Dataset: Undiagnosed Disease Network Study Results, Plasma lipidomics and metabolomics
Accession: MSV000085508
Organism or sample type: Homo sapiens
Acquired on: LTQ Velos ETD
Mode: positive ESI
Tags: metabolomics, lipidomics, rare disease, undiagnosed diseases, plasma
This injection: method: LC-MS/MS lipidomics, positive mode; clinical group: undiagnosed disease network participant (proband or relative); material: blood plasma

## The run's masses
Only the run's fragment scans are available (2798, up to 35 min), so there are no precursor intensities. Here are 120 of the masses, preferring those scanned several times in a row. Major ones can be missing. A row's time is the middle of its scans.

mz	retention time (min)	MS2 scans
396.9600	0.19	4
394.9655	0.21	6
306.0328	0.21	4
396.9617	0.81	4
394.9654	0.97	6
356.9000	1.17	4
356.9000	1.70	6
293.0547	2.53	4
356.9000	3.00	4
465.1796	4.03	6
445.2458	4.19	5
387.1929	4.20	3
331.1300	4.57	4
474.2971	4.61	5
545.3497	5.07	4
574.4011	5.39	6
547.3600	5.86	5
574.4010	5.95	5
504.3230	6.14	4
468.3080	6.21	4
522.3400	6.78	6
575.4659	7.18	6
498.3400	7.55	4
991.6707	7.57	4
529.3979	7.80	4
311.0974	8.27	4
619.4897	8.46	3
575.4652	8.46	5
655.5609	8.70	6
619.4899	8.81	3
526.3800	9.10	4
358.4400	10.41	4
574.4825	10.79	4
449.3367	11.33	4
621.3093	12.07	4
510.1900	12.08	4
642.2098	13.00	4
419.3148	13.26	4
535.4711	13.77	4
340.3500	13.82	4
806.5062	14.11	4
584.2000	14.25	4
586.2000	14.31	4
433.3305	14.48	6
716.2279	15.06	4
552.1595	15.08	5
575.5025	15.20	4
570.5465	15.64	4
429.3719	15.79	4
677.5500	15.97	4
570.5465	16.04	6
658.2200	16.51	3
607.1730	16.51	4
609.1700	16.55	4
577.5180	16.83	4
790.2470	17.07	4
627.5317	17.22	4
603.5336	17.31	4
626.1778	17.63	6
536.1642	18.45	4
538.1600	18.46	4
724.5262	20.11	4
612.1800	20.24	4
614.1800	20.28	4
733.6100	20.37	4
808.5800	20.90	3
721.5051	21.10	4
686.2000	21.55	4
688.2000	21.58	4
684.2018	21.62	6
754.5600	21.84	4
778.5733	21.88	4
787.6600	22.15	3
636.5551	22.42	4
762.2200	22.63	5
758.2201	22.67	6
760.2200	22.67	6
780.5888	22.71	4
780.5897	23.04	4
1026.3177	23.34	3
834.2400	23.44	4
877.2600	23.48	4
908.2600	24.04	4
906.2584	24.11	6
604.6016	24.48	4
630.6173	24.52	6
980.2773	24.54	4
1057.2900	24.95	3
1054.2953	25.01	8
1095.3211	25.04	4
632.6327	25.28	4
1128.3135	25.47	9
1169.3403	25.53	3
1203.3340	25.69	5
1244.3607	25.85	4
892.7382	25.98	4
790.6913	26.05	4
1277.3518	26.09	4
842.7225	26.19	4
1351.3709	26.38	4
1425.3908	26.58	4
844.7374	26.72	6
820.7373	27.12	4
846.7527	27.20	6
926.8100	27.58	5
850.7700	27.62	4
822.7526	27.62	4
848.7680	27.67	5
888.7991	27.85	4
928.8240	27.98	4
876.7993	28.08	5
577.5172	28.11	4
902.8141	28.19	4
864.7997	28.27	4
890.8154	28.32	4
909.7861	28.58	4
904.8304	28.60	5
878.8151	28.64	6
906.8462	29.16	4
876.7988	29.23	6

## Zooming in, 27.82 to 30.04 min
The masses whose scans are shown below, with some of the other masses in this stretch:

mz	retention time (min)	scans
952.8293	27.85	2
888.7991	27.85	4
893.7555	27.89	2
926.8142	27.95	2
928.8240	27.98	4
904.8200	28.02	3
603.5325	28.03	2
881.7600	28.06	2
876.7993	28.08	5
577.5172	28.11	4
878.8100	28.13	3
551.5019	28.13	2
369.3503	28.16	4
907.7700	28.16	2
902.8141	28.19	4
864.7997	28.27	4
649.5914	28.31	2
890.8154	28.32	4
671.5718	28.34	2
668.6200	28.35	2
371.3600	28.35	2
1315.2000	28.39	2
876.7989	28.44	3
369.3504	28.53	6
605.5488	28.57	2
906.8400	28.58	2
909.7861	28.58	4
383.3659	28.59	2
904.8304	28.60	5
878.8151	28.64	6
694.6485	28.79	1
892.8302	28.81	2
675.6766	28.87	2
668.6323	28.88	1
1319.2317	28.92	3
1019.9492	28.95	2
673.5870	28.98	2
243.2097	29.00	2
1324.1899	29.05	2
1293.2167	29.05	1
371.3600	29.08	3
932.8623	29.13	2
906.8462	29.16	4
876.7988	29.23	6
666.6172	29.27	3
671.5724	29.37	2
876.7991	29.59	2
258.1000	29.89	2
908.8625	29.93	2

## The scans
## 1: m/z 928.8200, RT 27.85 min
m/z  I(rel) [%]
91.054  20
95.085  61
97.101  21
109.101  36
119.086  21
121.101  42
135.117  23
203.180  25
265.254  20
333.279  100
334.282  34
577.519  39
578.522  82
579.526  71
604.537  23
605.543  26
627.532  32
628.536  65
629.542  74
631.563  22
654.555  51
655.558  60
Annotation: Ion formula C59H108NO6+; adduct and structure open. What was isolated is the M+2 isotope of that ion.

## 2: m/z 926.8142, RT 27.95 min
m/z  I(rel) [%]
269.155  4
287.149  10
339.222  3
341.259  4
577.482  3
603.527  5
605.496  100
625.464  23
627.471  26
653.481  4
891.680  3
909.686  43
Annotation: Ion formula C59H108NO6+; adduct and structure open. This scan alone may not settle the call.

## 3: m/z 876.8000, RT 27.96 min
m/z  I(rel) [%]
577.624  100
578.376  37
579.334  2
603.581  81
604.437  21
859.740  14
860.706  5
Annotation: Ion formula probably C55H106NO6+. This scan alone may not settle the call.

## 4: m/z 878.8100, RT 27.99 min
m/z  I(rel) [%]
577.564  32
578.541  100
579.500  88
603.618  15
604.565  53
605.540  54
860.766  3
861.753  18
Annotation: Ion formula probably C55H106NO6+. What was isolated is the M+2 isotope of that ion.

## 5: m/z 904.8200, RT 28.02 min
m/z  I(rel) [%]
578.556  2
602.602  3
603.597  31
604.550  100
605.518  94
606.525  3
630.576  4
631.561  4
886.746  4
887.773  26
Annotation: Ion formula probably C57H108NO6+. What was isolated is the M+2 isotope of that ion.

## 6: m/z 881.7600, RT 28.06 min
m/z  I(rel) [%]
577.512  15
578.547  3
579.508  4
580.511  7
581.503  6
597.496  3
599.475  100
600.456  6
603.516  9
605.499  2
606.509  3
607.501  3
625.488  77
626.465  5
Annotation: Ion formula probably C57H101O6+. This scan alone may not settle the call.

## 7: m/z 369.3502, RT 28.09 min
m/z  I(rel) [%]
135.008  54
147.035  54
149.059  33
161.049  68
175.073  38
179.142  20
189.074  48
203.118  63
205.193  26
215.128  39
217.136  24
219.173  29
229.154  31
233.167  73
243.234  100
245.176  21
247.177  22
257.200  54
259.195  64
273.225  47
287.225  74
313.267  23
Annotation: Ion formula C27H45+; adduct and structure open. This scan alone may not settle the call. Some main peaks are unassigned, so the spectrum may be mixed.

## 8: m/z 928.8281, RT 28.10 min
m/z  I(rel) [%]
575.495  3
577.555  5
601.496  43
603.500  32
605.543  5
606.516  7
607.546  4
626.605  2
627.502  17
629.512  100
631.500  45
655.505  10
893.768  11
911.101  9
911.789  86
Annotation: Ion C59H110NO6+, likely [M+NH4]+ of C59H106O6; structure open.

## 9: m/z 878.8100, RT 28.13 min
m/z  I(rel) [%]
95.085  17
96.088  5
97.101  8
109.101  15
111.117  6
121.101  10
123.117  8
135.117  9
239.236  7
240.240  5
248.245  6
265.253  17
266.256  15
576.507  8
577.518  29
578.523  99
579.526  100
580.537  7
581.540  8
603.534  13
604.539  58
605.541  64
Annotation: Ion formula probably C55H106NO6+. What was isolated is the M+2 isotope of that ion.

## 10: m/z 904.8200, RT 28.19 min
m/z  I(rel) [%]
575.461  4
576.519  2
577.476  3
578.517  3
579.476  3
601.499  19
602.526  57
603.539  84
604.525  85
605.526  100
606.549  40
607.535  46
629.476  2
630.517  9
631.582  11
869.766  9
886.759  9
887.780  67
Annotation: Ion formula probably C57H108NO6+. What was isolated is the M+2 isotope of that ion.

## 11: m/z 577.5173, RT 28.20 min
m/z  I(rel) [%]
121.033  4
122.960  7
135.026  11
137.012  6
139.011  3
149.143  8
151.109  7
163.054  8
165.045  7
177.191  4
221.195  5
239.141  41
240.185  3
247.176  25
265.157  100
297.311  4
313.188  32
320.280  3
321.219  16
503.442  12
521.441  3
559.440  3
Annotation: Ion formula C37H69O4+; adduct and structure open. This scan alone may not settle the call.

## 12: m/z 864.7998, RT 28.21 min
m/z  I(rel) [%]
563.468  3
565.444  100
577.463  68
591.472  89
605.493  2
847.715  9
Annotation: Ion formula probably C54H106NO6+. This scan alone may not settle the call. Some main peaks are unassigned, so the spectrum may be mixed.

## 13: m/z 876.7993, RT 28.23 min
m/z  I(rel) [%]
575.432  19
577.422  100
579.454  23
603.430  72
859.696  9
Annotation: Ion formula probably C55H106NO6+. Some main peaks are unassigned, so the spectrum may be mixed.

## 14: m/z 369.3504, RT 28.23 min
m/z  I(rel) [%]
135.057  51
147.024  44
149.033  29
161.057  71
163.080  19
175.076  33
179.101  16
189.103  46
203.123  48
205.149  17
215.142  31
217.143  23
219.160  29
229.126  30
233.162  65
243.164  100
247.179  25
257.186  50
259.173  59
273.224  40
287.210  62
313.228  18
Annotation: Ion formula C27H45+; adduct and structure open. This scan alone may not settle the call. Some main peaks are unassigned, so the spectrum may be mixed.

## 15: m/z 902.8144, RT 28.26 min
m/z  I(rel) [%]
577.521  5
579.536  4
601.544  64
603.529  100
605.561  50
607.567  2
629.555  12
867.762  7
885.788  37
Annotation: Ion formula probably C57H108NO6+. This scan alone may not settle the call.

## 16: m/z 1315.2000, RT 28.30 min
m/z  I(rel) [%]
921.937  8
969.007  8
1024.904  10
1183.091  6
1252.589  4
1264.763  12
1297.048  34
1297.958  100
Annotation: Ion formula probably C90H156NO4+. This ion alone may not settle the call. Some main peaks are unassigned, so the spectrum may be mixed.

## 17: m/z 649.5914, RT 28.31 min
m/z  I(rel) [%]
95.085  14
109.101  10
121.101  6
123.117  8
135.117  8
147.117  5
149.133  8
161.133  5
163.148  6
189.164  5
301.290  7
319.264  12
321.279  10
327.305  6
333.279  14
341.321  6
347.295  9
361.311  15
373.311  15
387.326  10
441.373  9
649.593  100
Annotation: Ion formula probably C45H77O2+.
Annotated peaks:
95.085 C7H11+
109.101 C8H13+
121.101 C9H13+
123.117 C9H15+
135.117 C10H15+
147.117 C11H15+
149.133 C11H17+
161.133 C12H17+
163.148 C12H19+
189.164 C14H21+
301.290 C22H37+
319.264 C21H35O2+
321.279 C21H37O2+
327.305 C24H39+
333.279 C22H37O2+
341.321 C25H41+
347.295 C23H39O2+
361.311 C24H41O2+
373.311 C25H41O2+
387.326 C26H43O2+
441.373 C30H49O2+
649.593 C45H77O2+ (precursor)

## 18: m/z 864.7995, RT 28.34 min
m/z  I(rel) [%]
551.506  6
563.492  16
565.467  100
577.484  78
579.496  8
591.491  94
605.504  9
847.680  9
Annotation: Ion formula C54H106NO6+; adduct and structure open. This scan alone may not settle the call. Some main peaks are unassigned, so the spectrum may be mixed.

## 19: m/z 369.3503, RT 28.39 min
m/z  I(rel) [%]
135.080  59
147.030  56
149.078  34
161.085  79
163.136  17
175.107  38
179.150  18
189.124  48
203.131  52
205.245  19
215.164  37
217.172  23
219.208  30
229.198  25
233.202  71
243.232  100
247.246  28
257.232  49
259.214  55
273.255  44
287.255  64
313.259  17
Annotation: Ion formula C27H45+; adduct and structure open. This scan alone may not settle the call. Some main peaks are unassigned, so the spectrum may be mixed.

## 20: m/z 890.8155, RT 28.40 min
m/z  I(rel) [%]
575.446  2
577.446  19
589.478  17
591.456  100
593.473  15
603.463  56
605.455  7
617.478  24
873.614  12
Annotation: Ion formula probably C56H108NO6+. This scan alone may not settle the call. Some main peaks are unassigned, so the spectrum may be mixed.

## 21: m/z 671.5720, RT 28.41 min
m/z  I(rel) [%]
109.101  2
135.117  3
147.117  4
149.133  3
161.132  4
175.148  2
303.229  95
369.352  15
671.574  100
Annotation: C45H76O2, seen as [M+Na]+: CE 18:2.
Annotated peaks:
161.132 C12H17+
303.229 C18H32NaO2+
369.352 C27H45+
671.574 C45H76NaO2+ (precursor)

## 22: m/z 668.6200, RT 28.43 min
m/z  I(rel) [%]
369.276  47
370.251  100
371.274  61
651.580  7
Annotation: Ion formula probably C41H82NO5+. This scan alone may not settle the call. Some main peaks are unassigned, so the spectrum may be mixed.

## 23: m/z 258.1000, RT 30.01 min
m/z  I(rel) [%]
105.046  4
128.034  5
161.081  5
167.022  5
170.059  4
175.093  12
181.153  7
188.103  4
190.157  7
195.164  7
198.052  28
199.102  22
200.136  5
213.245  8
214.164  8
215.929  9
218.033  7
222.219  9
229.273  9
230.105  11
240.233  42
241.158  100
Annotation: Precursor loses CO to 230.105.

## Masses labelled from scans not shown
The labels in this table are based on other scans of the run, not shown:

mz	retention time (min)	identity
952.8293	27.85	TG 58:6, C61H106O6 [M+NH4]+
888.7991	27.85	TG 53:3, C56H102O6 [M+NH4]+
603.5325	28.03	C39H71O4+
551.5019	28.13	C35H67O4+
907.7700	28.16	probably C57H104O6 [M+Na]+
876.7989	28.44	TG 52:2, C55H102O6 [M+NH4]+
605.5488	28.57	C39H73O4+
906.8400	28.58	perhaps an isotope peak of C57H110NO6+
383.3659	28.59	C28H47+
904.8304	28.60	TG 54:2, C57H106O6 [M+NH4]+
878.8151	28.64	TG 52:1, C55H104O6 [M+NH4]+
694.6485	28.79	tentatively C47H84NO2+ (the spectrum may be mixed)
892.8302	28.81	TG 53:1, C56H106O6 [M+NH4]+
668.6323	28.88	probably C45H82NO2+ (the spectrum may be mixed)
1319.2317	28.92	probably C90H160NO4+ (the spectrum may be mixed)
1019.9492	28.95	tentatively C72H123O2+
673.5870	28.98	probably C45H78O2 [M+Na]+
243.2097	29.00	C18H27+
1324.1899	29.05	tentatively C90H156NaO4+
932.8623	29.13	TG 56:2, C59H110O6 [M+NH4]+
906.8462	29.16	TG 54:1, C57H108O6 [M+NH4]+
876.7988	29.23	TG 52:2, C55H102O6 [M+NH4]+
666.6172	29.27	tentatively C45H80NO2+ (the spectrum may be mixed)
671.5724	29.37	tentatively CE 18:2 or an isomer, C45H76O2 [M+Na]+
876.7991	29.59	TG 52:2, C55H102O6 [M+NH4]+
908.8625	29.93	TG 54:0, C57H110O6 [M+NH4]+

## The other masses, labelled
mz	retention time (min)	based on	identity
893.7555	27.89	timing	probably [M+Na]+ of the molecule that gives 888.7991 (TG 53:3)
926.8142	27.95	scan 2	probably C59H108NO6+
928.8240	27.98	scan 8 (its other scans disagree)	probably C59H106O6 [M+NH4]+
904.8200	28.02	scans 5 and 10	perhaps an isotope peak of C57H108NO6+
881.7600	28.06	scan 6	tentatively C57H101O6+
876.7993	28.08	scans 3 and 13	tentatively C55H106NO6+
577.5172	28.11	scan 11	probably C37H69O4+
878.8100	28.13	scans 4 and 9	perhaps an isotope peak of C55H106NO6+
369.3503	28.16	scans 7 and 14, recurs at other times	probably C27H45+ (the spectrum may be mixed) (perhaps background, or a peak's tail)
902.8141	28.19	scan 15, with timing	probably [M+NH4]+ of the molecule that gives 907.7700 (C57H104O6)
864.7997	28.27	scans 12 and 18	tentatively C54H106NO6+ (the spectrum may be mixed)
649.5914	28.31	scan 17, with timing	probably [M+H]+ of the molecule that gives 671.5718 (putatively CE 18:2)
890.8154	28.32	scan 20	tentatively C56H108NO6+ (the spectrum may be mixed)
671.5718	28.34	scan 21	putatively CE 18:2, C45H76O2 [M+Na]+
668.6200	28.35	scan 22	tentatively C41H82NO5+ (the spectrum may be mixed)
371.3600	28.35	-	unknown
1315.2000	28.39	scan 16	tentatively C90H156NO4+ (the spectrum may be mixed)
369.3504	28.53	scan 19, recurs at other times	probably C27H45+ (the spectrum may be mixed) (perhaps background, or a peak's tail)
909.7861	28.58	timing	probably [M+Na]+ of the molecule that gives 904.8304 (TG 54:2)
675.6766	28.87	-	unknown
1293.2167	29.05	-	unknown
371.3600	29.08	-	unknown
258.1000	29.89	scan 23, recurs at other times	unknown (perhaps background, or a peak's tail)

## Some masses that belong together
- At 27.85 min, 2 masses probably come from one molecule, TG 53:3 (C56H102O6): 888.7991 [M+NH4]+ and 893.7555 [M+Na]+.
- At 28.16 min, 2 masses probably come from one molecule, C57H104O6: 907.7700 [M+Na]+ and 902.8141 [M+NH4]+.
- At 28.34 min, 2 masses probably come from one molecule, putatively CE 18:2 (C45H76O2): 671.5718 [M+Na]+ and 649.5914 [M+H]+.
- At 28.60 min, 2 masses probably come from one molecule, TG 54:2 (C57H106O6): 904.8304 [M+NH4]+ and 909.7861 [M+Na]+.